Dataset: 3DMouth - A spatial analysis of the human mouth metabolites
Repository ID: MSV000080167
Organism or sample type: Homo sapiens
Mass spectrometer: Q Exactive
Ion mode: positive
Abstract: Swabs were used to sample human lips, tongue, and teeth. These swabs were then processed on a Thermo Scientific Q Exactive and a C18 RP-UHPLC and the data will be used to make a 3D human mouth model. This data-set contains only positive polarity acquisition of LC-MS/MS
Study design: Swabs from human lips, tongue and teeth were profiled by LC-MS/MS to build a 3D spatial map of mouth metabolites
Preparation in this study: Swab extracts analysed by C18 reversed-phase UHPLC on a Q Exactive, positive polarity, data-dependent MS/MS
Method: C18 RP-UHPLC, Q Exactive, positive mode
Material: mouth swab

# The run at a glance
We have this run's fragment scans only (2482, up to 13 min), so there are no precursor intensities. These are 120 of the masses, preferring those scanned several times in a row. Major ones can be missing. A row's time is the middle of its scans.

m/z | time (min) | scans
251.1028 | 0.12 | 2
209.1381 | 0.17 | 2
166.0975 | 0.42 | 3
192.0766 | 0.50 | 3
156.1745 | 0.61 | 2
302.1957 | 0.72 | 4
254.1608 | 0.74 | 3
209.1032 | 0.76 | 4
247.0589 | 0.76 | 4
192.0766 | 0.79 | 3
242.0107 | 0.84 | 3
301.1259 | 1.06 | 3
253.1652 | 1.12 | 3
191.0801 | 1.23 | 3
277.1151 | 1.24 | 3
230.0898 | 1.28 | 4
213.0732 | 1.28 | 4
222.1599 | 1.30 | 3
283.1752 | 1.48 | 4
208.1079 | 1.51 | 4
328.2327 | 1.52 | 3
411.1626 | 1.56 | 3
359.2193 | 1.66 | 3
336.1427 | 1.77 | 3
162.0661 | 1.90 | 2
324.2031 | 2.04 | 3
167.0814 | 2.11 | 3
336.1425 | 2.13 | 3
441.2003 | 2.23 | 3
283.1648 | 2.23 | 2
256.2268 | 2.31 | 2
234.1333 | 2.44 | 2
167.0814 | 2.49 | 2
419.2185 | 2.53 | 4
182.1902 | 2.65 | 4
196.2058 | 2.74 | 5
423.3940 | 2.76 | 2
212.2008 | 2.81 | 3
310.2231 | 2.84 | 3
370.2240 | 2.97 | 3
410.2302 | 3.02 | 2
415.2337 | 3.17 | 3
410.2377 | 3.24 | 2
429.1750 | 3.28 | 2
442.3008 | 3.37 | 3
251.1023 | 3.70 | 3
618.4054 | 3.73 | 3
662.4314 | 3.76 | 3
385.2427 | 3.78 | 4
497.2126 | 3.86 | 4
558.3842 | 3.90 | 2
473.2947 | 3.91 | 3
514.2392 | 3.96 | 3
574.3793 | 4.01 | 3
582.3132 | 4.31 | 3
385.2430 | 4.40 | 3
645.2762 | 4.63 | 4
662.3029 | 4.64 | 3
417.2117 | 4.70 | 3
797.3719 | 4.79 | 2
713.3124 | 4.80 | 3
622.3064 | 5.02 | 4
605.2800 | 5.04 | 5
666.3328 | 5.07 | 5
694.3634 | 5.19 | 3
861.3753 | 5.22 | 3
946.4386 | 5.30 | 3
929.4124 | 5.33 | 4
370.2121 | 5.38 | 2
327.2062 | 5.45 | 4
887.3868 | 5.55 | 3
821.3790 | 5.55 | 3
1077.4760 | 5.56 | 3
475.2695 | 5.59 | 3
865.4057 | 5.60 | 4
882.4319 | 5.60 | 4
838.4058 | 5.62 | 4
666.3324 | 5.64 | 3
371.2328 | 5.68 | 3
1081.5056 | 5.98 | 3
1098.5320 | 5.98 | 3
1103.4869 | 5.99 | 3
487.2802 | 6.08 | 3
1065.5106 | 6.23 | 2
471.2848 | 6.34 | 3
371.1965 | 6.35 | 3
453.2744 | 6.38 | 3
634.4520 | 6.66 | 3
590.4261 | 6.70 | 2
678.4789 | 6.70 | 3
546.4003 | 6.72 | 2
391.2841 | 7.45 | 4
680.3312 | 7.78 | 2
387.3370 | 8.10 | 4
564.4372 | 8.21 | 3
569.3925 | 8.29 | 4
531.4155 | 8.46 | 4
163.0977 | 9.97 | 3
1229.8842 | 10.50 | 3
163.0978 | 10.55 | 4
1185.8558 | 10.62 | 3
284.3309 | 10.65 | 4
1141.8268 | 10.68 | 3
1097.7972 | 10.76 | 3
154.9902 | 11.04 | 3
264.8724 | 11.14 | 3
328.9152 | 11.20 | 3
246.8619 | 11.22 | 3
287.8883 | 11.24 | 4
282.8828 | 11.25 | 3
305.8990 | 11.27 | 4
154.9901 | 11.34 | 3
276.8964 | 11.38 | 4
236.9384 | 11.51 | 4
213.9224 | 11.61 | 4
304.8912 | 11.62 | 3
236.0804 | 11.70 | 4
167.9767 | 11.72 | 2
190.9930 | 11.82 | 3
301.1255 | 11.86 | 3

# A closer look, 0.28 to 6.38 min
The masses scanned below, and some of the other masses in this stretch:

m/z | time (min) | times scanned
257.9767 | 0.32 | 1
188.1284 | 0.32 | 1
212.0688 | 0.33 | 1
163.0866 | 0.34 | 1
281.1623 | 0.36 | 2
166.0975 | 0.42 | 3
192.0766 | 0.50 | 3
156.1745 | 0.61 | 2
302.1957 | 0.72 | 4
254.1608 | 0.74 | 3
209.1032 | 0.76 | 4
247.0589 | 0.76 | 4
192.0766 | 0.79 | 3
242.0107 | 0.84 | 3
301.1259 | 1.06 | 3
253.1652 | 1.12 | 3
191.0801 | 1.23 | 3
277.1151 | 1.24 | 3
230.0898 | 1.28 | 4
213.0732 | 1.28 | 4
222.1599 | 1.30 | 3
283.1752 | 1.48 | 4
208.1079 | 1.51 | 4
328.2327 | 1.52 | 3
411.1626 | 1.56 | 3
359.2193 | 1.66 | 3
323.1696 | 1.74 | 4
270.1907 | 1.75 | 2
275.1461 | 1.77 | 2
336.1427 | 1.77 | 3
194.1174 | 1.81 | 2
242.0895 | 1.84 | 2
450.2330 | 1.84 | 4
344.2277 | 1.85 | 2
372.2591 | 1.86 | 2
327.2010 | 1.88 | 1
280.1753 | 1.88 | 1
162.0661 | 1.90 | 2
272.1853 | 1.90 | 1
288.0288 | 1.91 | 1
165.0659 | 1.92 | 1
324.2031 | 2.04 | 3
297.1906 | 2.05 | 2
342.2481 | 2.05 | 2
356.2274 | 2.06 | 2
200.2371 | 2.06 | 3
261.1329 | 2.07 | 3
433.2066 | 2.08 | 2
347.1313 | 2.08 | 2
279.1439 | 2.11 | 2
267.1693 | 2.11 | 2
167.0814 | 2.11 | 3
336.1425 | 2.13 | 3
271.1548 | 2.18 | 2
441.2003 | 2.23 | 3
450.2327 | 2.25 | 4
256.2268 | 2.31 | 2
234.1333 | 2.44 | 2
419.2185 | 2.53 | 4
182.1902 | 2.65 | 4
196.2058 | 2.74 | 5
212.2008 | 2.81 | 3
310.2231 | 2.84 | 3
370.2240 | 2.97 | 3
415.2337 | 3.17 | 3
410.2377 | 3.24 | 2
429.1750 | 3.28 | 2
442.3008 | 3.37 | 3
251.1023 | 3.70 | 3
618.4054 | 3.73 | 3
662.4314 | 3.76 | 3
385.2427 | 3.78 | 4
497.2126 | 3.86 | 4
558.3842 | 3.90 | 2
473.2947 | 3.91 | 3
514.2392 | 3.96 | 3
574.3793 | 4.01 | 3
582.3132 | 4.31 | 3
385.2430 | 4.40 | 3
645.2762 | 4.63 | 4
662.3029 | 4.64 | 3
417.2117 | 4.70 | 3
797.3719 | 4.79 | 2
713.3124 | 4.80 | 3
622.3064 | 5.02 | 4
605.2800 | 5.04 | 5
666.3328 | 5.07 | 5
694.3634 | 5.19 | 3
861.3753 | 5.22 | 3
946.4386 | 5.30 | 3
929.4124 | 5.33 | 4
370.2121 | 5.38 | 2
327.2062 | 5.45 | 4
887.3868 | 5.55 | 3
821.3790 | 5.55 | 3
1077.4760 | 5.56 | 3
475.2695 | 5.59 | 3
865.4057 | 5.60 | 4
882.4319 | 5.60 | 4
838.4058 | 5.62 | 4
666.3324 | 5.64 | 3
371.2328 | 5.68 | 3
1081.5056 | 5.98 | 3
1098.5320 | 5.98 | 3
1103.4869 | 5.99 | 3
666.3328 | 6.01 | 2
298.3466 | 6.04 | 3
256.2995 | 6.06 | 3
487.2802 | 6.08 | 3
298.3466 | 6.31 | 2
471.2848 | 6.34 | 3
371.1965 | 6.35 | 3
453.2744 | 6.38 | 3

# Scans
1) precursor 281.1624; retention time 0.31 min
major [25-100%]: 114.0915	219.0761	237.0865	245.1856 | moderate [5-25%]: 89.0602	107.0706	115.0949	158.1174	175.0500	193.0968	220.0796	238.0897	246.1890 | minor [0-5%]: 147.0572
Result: Mass differences fit HCl to 245.1856. Low-mass fragments fit 107.0706 C4H11O3+, 89.0602 C4H9O2+. Possible markers: 89.0602 (polyethylene glycol unit). Formula: undetermined. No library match.

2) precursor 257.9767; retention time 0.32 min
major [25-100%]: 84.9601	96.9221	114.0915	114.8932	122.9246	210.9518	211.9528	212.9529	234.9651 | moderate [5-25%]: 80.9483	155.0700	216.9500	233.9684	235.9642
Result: Formula: undetermined. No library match.

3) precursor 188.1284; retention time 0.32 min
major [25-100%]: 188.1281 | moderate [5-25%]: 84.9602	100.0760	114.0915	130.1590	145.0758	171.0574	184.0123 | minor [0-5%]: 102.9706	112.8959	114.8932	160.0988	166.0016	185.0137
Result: Ion formula probably C9H18NO3+.

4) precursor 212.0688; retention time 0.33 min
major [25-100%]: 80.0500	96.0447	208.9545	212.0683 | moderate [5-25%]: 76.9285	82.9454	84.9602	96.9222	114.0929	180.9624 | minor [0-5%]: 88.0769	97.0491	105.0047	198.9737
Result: The ion is C8H15KNO3+. This ion alone may not settle the call.

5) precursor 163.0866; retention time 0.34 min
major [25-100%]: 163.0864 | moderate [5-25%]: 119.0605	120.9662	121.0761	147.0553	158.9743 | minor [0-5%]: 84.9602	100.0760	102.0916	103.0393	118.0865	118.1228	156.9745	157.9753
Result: Ion C9H11N2O+, likely [M+H]+ of C9H10N2O; structure open.

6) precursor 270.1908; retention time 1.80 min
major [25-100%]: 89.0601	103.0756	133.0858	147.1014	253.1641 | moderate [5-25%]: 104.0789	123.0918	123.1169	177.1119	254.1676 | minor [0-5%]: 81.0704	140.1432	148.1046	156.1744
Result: 2,5,8,11,14-Pentaoxahexadecan-16-ol, COCCOCCOCCOCCOCCO; C11H24O6, [M+NH4]+. No standard was run. Class: Organooxygen compounds.
Assigned peaks:
  m/z 89.0601 C4H9O2+
  m/z 103.0756 C5H11O2+ (*CCOCCOC)
  m/z 123.1169 C9H15+
  m/z 147.1014 C7H15O3+ (*CCOCCOCCOC)
  m/z 177.1119 C8H17O4+
  m/z 253.1641 C11H25O6+ loss of NH3
Possible structures for C11H24O6 [M+NH4]+ (probability):
  0.94 2,5,8,11,14-Pentaoxahexadecan-16-ol, COCCOCCOCCOCCOCCO
  0.06 none of these

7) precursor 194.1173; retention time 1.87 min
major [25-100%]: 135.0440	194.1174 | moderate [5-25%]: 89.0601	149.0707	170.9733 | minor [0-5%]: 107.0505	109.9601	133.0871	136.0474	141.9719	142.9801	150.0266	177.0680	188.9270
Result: The ion is C11H16NO2+.
Assigned peaks:
  m/z 107.0505 C7H7O+ loss of C4H9NO
  m/z 135.0440 C8H7O2+ loss of C3H9N
  m/z 194.1174 C11H16NO2+ precursor

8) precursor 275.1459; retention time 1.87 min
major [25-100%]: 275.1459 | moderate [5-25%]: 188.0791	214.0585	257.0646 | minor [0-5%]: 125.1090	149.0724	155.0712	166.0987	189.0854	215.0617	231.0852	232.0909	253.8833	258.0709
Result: Elutes with scan 6, and together they fit one molecule, C11H24O6, as [M+NH4]+ there and [M+Na]+ here. So this ion is probably C11H24NaO6+.

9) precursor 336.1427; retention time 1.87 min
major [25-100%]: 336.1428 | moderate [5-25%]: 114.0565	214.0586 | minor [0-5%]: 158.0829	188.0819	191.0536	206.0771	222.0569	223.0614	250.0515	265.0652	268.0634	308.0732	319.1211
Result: Ion formula probably C16H19N5NaO2+. A better scan would help confirm this.
Assigned peaks:
  m/z 114.0565 C5H8NO2+
  m/z 191.0536 C6H8N4NaO2+
  m/z 214.0586 C9H9N3NaO2+
  m/z 222.0569 C14H8NO2+
  m/z 319.1211 C16H16N4NaO2+ loss of NH3
  m/z 336.1428 C16H19N5NaO2+ precursor

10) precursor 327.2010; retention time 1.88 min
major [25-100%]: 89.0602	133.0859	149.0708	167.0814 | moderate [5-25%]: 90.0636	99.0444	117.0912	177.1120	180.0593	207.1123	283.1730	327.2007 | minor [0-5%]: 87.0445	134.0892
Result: heptaethylene glycol, OCCOCCOCCOCCOCCOCCOCCO; C14H30O8, [M+H]+. No standard was run. Class: Organooxygen compounds.
Assigned peaks:
  m/z 87.0445 C4H7O2+
  m/z 89.0602 C4H9O2+ (*CCOCCO)
  m/z 99.0444 C5H7O2+
  m/z 117.0912 C6H13O2+
  m/z 177.1120 C8H17O4+ (*CCOCCOCCOCCO)
  m/z 283.1730 C12H27O7+ loss of C2H4O
  m/z 327.2007 C14H31O8+ precursor
Possible structures for C14H30O8 [M+H]+ (probability):
  0.95 heptaethylene glycol, OCCOCCOCCOCCOCCOCCOCCO
  0.05 none of these

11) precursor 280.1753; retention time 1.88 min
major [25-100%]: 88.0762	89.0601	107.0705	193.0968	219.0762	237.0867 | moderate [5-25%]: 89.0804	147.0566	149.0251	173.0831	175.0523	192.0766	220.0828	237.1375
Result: Ion formula probably C12H26NO6+. A better scan would help confirm this. Some main peaks are unassigned, so the spectrum may be mixed.

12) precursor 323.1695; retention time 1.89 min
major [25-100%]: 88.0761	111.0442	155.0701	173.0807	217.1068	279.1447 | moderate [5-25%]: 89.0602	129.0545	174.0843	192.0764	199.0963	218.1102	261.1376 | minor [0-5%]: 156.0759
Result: Ion formula probably C14H27O8+.
Assigned peaks:
  m/z 89.0602 C4H9O2+
  m/z 111.0442 C6H7O2+
  m/z 129.0545 C6H9O3+
  m/z 217.1068 C10H17O5+
  m/z 279.1447 C12H23O7+ loss of C2H4O

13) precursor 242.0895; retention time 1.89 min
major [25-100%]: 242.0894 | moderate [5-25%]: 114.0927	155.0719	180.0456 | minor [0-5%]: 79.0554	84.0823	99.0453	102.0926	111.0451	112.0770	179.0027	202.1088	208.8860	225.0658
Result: The ion is C11H13N3NaO2+. This ion alone may not settle the call.
Assigned peaks:
  m/z 79.0554 C6H7+
  m/z 84.0823 C5H10N+
  m/z 99.0453 C5H7O2+
  m/z 111.0451 C6H7O2+
  m/z 112.0770 C6H10NO+
  m/z 225.0658 C11H10N2NaO2+ loss of NH3
  m/z 242.0894 C11H13N3NaO2+ precursor

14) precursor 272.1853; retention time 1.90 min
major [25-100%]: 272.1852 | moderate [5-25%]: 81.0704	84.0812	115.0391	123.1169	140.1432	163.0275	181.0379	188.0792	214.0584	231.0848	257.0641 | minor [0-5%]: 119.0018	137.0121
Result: Ion formula probably C14H26NO4+. A better scan would help confirm this.

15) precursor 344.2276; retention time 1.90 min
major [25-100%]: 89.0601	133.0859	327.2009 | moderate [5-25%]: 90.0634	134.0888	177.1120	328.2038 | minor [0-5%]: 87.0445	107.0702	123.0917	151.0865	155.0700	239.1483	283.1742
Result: Elutes with scan 10, and together they fit one molecule, C14H30O8, as [M+H]+ there and [M+NH4]+ here. heptaethylene glycol, OCCOCCOCCOCCOCCOCCOCCO; C14H30O8, [M+NH4]+. No standard was run. Class: Organooxygen compounds.
Assigned peaks:
  m/z 89.0601 C4H9O2+ (*CCOCCO)
  m/z 177.1120 C8H17O4+ (*CCOCCOCCOCCO)
  m/z 239.1483 C10H23O6+ (*OCCOCCOCCOCCOCCO)
  m/z 327.2009 C14H31O8+ loss of NH3
Possible structures for C14H30O8 [M+NH4]+ (probability):
  0.96 heptaethylene glycol, OCCOCCOCCOCCOCCOCCOCCO
  0.04 none of these

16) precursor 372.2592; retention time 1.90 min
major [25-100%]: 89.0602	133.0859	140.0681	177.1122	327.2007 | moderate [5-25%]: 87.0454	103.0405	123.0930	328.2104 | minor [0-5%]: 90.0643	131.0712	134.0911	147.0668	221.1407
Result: Ion C16H38NO8+, likely [M+NH4]+ of C16H34O8; structure open. Class: Organooxygen compounds. A better scan would help confirm this.
Assigned peaks:
  m/z 87.0454 C4H7O2+
  m/z 89.0602 C4H9O2+
  m/z 103.0405 C4H7O3+
  m/z 177.1122 C8H17O4+
  m/z 327.2007 C14H31O8+ loss of C2H7N
Possible structures for C16H34O8 [M+NH4]+ (probability):
  0.16 CCOCCOCCOCCOCCOCCOCCOCCO
  0.84 none of these

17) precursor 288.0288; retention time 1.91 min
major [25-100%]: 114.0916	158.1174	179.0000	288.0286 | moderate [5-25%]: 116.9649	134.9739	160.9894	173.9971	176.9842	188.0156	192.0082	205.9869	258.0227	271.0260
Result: Likely iron adduct ion: FeC10H16O6+.

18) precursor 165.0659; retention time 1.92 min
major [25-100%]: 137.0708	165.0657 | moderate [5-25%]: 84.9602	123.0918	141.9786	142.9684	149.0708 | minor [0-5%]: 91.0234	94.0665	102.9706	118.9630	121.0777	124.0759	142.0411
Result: Ion formula probably C8H9N2O2+.

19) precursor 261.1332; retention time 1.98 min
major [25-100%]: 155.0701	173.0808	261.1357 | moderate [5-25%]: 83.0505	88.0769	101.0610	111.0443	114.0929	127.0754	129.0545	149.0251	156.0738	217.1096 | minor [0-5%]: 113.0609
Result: Likely magnesium adduct ion: MgC12H19N3O2+.

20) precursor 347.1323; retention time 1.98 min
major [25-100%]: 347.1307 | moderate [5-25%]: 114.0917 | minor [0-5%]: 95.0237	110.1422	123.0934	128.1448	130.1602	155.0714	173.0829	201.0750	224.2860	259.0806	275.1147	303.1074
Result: Low-mass fragments fit 130.1602 C8H20N+, 128.1448 C8H18N+, 123.0934 C7H11N2+. Formula: undetermined. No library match.

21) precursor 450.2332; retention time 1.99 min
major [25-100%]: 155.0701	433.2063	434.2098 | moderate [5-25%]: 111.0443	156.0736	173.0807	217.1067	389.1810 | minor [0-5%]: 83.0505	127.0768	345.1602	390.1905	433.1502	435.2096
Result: [M+NH4]+ of C20H32O10, probably 1,4,7,14,17,20-hexaoxacyclohexacosane-8,13,21,26-tetrone, O=C1CCCCC(=O)OCCOCCOC(=O)CCCCC(=O)OCCOCCO1. Class: Carboxylic acids and derivatives.
Assigned peaks:
  m/z 111.0443 C6H7O2+
  m/z 217.1067 C10H17O5+
  m/z 389.1810 C18H29O9+ loss of C2H7NO
  m/z 433.2063 C20H33O10+ loss of NH3
Possible structures for C20H32O10 [M+NH4]+ (probability):
  0.74 1,4,7,14,17,20-hexaoxacyclohexacosane-8,13,21,26-tetrone, O=C1CCCCC(=O)OCCOCCOC(=O)CCCCC(=O)OCCOCCO1
  0.26 none of these

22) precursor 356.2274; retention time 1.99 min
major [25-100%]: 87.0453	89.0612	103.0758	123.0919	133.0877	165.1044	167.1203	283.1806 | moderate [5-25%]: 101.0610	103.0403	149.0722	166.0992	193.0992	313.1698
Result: Low-mass fragments fit 167.1203 C9H15N2O+, 89.0612 C4H9O2+, 87.0453 C4H7O2+. Possible markers: 89.0612 (polyethylene glycol unit). Formula: undetermined. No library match.

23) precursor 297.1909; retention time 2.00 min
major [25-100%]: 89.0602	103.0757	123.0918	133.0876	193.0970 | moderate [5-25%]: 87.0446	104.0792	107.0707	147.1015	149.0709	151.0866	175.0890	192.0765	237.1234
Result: Tentatively hexaethylene glycol monomethyl ether, COCCOCCOCCOCCOCCOCCO or a related isomer (C13H28O7, [M+H]+). Class: Organooxygen compounds.
Assigned peaks:
  m/z 87.0446 C4H7O2+
  m/z 89.0602 C4H9O2+
  m/z 103.0757 C5H11O2+
  m/z 107.0707 C4H11O3+
  m/z 147.1015 C7H15O3+
Possible structures for C13H28O7 [M+H]+ (probability):
  0.44 hexaethylene glycol monomethyl ether, COCCOCCOCCOCCOCCOCCO
  0.56 none of these

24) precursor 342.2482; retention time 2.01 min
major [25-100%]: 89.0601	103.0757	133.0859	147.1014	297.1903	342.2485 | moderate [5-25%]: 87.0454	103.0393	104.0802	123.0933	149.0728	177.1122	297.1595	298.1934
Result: Ion formula probably C15H36NO7+. A better scan would help confirm this.
Assigned peaks:
  m/z 87.0454 C4H7O2+
  m/z 89.0601 C4H9O2+
  m/z 103.0393 C4H7O3+
  m/z 103.0757 C5H11O2+
  m/z 147.1014 C7H15O3+
  m/z 177.1122 C8H17O4+
  m/z 297.1903 C13H29O7+ loss of C2H7N
  m/z 342.2485 C15H36NO7+ precursor

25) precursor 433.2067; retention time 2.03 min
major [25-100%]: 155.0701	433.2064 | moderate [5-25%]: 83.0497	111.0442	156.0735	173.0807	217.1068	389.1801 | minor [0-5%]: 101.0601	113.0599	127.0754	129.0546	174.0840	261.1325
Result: [M+H]+ of C20H32O10; best candidate, uncertain: 1,4,7,14,17,20-hexaoxacyclohexacosane-8,13,21,26-tetrone, O=C1CCCCC(=O)OCCOCCOC(=O)CCCCC(=O)OCCOCCO1. Class: Carboxylic acids and derivatives.
Assigned peaks:
  m/z 83.0497 C5H7O+
  m/z 111.0442 C6H7O2+
  m/z 127.0754 C7H11O2+
  m/z 129.0546 C6H9O3+
  m/z 217.1068 C10H17O5+
  m/z 389.1801 C18H29O9+ loss of C2H4O
  m/z 433.2064 C20H33O10+ precursor
Possible structures for C20H32O10 [M+H]+ (probability):
  0.67 1,4,7,14,17,20-hexaoxacyclohexacosane-8,13,21,26-tetrone, O=C1CCCCC(=O)OCCOCCOC(=O)CCCCC(=O)OCCOCCO1
  0.33 none of these

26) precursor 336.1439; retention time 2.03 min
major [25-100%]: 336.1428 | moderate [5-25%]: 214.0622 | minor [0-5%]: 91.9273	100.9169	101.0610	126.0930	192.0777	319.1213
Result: Ion formula probably C16H19N5NaO2+. A better scan would help confirm this.
Assigned peaks:
  m/z 101.0610 C5H9O2+
  m/z 126.0930 C7H12NO+
  m/z 319.1213 C16H16N4NaO2+ loss of NH3
  m/z 336.1428 C16H19N5NaO2+ precursor

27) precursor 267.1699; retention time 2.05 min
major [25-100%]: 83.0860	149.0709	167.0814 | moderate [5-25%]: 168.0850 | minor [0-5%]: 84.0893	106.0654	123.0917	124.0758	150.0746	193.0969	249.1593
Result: Ion formula probably C14H23N2O3+.
Assigned peaks:
  m/z 83.0860 C6H11+
  m/z 106.0654 C7H8N+
  m/z 149.0709 C8H9N2O+
  m/z 167.0814 C8H11N2O2+

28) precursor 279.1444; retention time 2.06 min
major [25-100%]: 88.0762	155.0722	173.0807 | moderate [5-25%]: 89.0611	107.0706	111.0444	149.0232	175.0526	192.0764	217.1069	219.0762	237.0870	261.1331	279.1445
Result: Ion C13H19N4O3+, likely [M+H]+ of C13H18N4O3; structure open.
Assigned peaks:
  m/z 88.0762 C4H10NO+
  m/z 107.0706 C4H11O3+
  m/z 111.0444 C6H7O2+
  m/z 149.0232 C8H5O3+
  m/z 175.0526 C9H7N2O2+
  m/z 192.0764 C9H10N3O2+ loss of C4H9NO
  m/z 217.1069 C11H13N4O+ loss of C2H6O2
  m/z 219.0762 C11H11N2O3+ loss of C2H8N2
  m/z 261.1331 C13H17N4O2+ loss of H2O
  m/z 279.1445 C13H19N4O3+ precursor

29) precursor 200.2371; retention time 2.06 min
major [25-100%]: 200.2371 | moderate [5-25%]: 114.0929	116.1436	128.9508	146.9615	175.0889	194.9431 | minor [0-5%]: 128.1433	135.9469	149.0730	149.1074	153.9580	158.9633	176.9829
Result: Ion formula probably C13H30N+.

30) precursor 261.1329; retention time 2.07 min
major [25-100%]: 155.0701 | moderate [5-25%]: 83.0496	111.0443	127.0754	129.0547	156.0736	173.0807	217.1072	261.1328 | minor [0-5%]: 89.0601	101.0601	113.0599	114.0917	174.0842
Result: Likely magnesium adduct ion: MgC12H19N3O2+.

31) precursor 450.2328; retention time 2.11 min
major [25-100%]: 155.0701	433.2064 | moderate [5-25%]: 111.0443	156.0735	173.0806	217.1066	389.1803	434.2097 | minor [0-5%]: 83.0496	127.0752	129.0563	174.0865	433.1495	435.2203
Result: [M+NH4]+ of C20H32O10, probably 1,4,7,14,17,20-hexaoxacyclohexacosane-8,13,21,26-tetrone, O=C1CCCCC(=O)OCCOCCOC(=O)CCCCC(=O)OCCOCCO1. Class: Carboxylic acids and derivatives.
Assigned peaks:
  m/z 83.0496 C5H7O+
  m/z 111.0443 C6H7O2+
  m/z 217.1066 C10H17O5+
  m/z 389.1803 C18H29O9+ loss of C2H7NO
  m/z 433.2064 C20H33O10+ loss of NH3
Possible structures for C20H32O10 [M+NH4]+ (probability):
  0.74 1,4,7,14,17,20-hexaoxacyclohexacosane-8,13,21,26-tetrone, O=C1CCCCC(=O)OCCOCCOC(=O)CCCCC(=O)OCCOCCO1
  0.26 none of these

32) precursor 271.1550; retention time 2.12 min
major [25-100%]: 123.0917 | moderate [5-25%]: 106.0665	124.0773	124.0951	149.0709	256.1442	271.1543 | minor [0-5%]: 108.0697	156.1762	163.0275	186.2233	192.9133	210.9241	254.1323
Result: Ion formula probably C15H19N4O+.
Assigned peaks:
  m/z 106.0665 C7H8N+
  m/z 123.0917 C7H11N2+
  m/z 124.0773 C7H10NO+
  m/z 149.0709 C8H9N2O+
  m/z 271.1543 C15H19N4O+ precursor
Possible structures for C15H18N4O [M+H]+ (probability):
  0.23 1,3-bis(5-amino-2-methylphenyl)urea, Cc1ccc(N)cc1NC(=O)Nc1cc(N)ccc1C
  0.07 1,3-bis(3-amino-4-methylphenyl)urea, Cc1ccc(NC(=O)Nc2ccc(C)c(N)c2)cc1N
  0.70 none of these

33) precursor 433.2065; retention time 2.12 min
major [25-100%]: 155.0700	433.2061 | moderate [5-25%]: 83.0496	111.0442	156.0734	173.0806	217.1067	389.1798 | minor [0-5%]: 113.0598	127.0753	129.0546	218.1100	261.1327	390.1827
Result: [M+H]+ of C20H32O10; best candidate, uncertain: 1,4,7,14,17,20-hexaoxacyclohexacosane-8,13,21,26-tetrone, O=C1CCCCC(=O)OCCOCCOC(=O)CCCCC(=O)OCCOCCO1. Class: Carboxylic acids and derivatives.
Assigned peaks:
  m/z 83.0496 C5H7O+
  m/z 111.0442 C6H7O2+
  m/z 127.0753 C7H11O2+
  m/z 129.0546 C6H9O3+
  m/z 217.1067 C10H17O5+
  m/z 389.1798 C18H29O9+ loss of C2H4O
  m/z 433.2061 C20H33O10+ precursor
Possible structures for C20H32O10 [M+H]+ (probability):
  0.67 1,4,7,14,17,20-hexaoxacyclohexacosane-8,13,21,26-tetrone, O=C1CCCCC(=O)OCCOCCOC(=O)CCCCC(=O)OCCOCCO1
  0.33 none of these

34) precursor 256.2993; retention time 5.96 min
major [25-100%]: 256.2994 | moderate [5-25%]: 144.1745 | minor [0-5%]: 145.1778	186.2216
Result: The ion is C17H38N+. Class: Organonitrogen compounds.
Assigned peaks:
  m/z 144.1745 C9H22N+
  m/z 186.2216 C12H28N+ loss of C5H10
  m/z 256.2994 C17H38N+ precursor

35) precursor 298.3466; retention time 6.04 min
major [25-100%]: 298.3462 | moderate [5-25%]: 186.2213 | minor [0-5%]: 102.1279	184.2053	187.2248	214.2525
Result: The ion is C20H44N+. Class: Organonitrogen compounds.
Assigned peaks:
  m/z 102.1279 C6H16N+
  m/z 186.2213 C12H28N+
  m/z 298.3462 C20H44N+ precursor

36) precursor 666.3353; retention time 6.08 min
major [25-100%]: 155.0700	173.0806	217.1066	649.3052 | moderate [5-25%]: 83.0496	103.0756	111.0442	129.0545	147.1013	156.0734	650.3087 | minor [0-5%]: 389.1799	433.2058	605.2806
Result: Ion C30H52NO15+, likely [M+NH4]+ of C30H48O15; structure open. Class: Carboxylic acids and derivatives.
Assigned peaks:
  m/z 83.0496 C5H7O+
  m/z 103.0756 C5H11O2+
  m/z 111.0442 C6H7O2+
  m/z 129.0545 C6H9O3+
  m/z 147.1013 C7H15O3+
  m/z 217.1066 C10H17O5+
  m/z 389.1799 C18H29O9+
  m/z 433.2058 C20H33O10+
  m/z 605.2806 C28H45O14+ loss of C2H7NO
  m/z 649.3052 C30H49O15+ loss of NH3
Possible structures for C30H48O15 [M+NH4]+ (probability):
  0.21 O=C1CCCCC(=O)OCCOCCOC(=O)CCCCC(=O)OCCOCCOC(=O)CCCCC(=O)OCCOCCO1 (in silico)
  0.79 none of these

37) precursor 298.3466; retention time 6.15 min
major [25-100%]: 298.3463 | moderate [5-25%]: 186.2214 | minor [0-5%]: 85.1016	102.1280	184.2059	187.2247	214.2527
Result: The ion is C20H44N+. Class: Organonitrogen compounds.
Assigned peaks:
  m/z 102.1280 C6H16N+
  m/z 186.2214 C12H28N+
  m/z 298.3463 C20H44N+ precursor

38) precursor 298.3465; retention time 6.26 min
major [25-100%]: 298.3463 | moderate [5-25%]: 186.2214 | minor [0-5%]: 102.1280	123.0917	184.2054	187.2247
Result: The ion is C20H44N+. Class: Organonitrogen compounds.
Assigned peaks:
  m/z 102.1280 C6H16N+
  m/z 186.2214 C12H28N+
  m/z 298.3463 C20H44N+ precursor

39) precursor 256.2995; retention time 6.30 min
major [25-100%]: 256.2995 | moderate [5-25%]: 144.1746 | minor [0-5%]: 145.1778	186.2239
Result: The ion is C17H38N+. Class: Organonitrogen compounds.
Assigned peaks:
  m/z 144.1746 C9H22N+
  m/z 186.2239 C12H28N+ loss of C5H10
  m/z 256.2995 C17H38N+ precursor

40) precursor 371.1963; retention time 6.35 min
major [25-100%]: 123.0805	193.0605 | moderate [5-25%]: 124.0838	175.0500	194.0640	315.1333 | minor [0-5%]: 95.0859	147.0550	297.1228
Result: Ion C21H27N2O4+, likely [M+H]+ of C21H26N2O4; structure open. Class: Benzene and substituted derivatives.
Assigned peaks:
  m/z 123.0805 C8H11O+
  m/z 175.0500 C9H7N2O2+
  m/z 193.0605 C9H9N2O3+
  m/z 315.1333 C17H19N2O4+ loss of C4H8

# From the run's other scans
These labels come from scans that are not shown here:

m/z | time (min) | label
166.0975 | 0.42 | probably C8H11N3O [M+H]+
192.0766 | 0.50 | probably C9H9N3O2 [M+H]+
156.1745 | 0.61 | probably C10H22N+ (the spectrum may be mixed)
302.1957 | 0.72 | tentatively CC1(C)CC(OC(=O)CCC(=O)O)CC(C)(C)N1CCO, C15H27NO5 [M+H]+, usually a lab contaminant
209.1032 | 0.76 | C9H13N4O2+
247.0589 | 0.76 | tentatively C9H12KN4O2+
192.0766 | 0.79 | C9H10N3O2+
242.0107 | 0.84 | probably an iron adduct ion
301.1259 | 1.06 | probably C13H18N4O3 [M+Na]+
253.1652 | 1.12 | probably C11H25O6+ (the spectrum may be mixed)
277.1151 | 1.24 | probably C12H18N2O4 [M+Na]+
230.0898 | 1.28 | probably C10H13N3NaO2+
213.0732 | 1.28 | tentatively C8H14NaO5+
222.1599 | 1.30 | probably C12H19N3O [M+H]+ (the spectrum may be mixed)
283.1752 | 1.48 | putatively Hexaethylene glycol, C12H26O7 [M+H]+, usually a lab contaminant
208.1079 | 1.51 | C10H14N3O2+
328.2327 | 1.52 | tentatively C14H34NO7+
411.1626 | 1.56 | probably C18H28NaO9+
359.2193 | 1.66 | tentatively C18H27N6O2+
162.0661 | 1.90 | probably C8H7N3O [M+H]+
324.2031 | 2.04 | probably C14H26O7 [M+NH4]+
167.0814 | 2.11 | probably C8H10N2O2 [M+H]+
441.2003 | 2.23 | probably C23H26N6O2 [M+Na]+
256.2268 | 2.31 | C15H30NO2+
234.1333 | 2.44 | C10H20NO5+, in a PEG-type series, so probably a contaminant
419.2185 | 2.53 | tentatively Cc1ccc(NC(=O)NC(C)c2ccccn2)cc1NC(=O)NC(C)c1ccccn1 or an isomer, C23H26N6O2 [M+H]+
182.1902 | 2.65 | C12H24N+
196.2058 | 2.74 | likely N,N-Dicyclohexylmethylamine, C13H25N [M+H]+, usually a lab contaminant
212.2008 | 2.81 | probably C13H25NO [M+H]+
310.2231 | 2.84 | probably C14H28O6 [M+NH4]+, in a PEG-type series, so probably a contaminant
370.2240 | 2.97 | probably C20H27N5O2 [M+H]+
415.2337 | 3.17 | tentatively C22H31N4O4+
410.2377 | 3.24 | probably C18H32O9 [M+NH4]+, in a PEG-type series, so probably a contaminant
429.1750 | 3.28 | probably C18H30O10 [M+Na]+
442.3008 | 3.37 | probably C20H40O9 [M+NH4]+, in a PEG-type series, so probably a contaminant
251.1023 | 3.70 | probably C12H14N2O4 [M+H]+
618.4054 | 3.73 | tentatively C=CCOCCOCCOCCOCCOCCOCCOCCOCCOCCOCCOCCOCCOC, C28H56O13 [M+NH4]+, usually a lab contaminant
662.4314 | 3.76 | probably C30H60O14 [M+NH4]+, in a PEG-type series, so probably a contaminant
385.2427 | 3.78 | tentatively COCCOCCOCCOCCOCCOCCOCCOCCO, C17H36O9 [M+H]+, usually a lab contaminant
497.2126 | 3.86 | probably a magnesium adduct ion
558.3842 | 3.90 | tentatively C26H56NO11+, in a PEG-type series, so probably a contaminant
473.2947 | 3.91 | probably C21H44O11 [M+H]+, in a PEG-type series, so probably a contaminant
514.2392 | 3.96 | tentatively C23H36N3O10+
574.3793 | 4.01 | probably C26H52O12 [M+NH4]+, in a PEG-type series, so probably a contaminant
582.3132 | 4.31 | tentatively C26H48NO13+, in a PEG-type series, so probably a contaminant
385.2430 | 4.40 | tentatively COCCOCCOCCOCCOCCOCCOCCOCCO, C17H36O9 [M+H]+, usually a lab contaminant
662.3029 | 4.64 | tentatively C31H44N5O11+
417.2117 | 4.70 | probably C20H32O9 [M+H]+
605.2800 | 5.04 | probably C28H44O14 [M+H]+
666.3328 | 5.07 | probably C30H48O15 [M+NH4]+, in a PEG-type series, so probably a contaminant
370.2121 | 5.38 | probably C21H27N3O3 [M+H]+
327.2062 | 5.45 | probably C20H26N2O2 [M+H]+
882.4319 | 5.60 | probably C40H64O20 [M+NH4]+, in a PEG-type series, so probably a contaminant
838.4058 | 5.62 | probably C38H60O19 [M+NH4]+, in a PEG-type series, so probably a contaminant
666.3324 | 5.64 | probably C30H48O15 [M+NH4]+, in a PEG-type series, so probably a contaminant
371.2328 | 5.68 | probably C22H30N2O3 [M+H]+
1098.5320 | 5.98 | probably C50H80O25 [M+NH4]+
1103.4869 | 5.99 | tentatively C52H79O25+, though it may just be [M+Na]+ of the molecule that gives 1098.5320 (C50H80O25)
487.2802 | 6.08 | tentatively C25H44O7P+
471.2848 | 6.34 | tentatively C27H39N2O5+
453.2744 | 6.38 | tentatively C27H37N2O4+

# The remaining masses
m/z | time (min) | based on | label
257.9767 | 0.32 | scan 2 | unknown
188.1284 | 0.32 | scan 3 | tentatively C9H18NO3+
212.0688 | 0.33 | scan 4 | probably C8H15KNO3+
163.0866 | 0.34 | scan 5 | probably C9H10N2O [M+H]+
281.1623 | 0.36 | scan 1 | unknown
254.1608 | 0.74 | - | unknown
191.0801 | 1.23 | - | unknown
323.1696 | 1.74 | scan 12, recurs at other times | tentatively C14H27O8+ (perhaps background, or a peak's tail)
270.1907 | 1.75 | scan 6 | 2,5,8,11,14-Pentaoxahexadecan-16-ol, C11H24O6 [M+NH4]+, usually a lab contaminant
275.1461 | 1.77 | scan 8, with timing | probably [M+Na]+ of the molecule that gives 270.1907 (2,5,8,11,14-Pentaoxahexadecan-16-ol), usually a lab contaminant
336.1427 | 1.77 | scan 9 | tentatively C16H19N5NaO2+
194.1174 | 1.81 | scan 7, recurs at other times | C11H16NO2+ (perhaps background, or a peak's tail)
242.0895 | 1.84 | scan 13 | probably C11H13N3NaO2+
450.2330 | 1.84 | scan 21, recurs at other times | likely 1,4,7,14,17,20-hexaoxacyclohexacosane-8,13,21,26-tetrone, C20H32O10 [M+NH4]+, usually a lab contaminant (perhaps background, or a peak's tail)
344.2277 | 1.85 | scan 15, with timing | probably [M+NH4]+ of the molecule that gives 327.2010 (heptaethylene glycol), usually a lab contaminant
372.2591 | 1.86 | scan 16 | probably C16H34O8 [M+NH4]+
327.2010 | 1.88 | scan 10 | heptaethylene glycol, C14H30O8 [M+H]+, usually a lab contaminant
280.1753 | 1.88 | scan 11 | tentatively C12H26NO6+ (the spectrum may be mixed)
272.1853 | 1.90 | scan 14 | tentatively C14H26NO4+
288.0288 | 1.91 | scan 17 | probably an iron adduct ion
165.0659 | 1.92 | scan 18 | tentatively C8H9N2O2+
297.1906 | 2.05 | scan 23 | tentatively hexaethylene glycol monomethyl ether or an isomer, C13H28O7 [M+H]+, usually a lab contaminant
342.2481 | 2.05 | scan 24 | tentatively C15H36NO7+, in a PEG-type series, so probably a contaminant
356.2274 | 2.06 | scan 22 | unknown
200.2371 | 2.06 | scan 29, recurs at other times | tentatively C13H30N+ (perhaps background, or a peak's tail)
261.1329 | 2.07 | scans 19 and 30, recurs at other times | probably a magnesium adduct ion (perhaps background, or a peak's tail)
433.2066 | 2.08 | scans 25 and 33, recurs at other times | tentatively 1,4,7,14,17,20-hexaoxacyclohexacosane-8,13,21,26-tetrone, C20H32O10 [M+H]+, usually a lab contaminant (perhaps background, or a peak's tail)
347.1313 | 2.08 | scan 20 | unknown
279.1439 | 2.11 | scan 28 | probably C13H18N4O3 [M+H]+
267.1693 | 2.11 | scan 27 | tentatively C14H23N2O3+
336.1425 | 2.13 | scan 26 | tentatively C16H19N5NaO2+
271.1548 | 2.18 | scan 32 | tentatively C15H19N4O+
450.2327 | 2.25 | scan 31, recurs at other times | likely 1,4,7,14,17,20-hexaoxacyclohexacosane-8,13,21,26-tetrone, C20H32O10 [M+NH4]+, usually a lab contaminant (perhaps background, or a peak's tail)
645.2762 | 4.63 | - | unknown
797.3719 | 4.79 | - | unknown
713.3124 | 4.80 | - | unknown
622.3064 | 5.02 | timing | probably [M+NH4]+ of the molecule that gives 605.2800 (C28H44O14)
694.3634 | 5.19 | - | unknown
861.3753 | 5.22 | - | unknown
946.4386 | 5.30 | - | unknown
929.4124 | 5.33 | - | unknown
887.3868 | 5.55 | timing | probably [M+Na]+ of the molecule that gives 882.4319 (C40H64O20), in a PEG-type series, so probably a contaminant
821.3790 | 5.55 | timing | probably [M+H]+ of the molecule that gives 838.4058 (C38H60O19), in a PEG-type series, so probably a contaminant
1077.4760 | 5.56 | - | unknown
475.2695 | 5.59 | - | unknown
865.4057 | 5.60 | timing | probably [M+H]+ of the molecule that gives 882.4319 (C40H64O20), in a PEG-type series, so probably a contaminant
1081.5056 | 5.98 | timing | probably [M+H]+ of the molecule that gives 1098.5320 (C50H80O25)
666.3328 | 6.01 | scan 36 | probably C30H48O15 [M+NH4]+
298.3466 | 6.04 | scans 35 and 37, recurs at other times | C20H44N+ (perhaps background, or a peak's tail)
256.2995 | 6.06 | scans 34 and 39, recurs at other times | C17H38N+ (perhaps background, or a peak's tail)
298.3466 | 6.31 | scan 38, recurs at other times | C20H44N+ (perhaps background, or a peak's tail)
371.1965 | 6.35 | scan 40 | probably C21H26N2O4 [M+H]+

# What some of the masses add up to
- At 1.75 min, 2 masses probably come from one molecule, 2,5,8,11,14-Pentaoxahexadecan-16-ol (C11H24O6), usually a lab contaminant: 270.1907 [M+NH4]+ and 275.1461 [M+Na]+.
- At 1.88 min, 2 masses probably come from one molecule, heptaethylene glycol (C14H30O8), usually a lab contaminant: 327.2010 [M+H]+ and 344.2277 [M+NH4]+.
- At 5.04 min, 2 masses probably come from one molecule, C28H44O14: 605.2800 [M+H]+ and 622.3064 [M+NH4]+.
- At 5.60 min, 3 masses probably come from one molecule, C40H64O20, in a PEG-type series, so probably a contaminant: 882.4319 [M+NH4]+, 865.4057 [M+H]+ and 887.3868 [M+Na]+.
- At 5.62 min, 2 masses probably come from one molecule, C38H60O19, in a PEG-type series, so probably a contaminant: 838.4058 [M+NH4]+ and 821.3790 [M+H]+.
- At 5.98 min, 2 masses probably come from one molecule, C50H80O25: 1098.5320 [M+NH4]+ and 1081.5056 [M+H]+.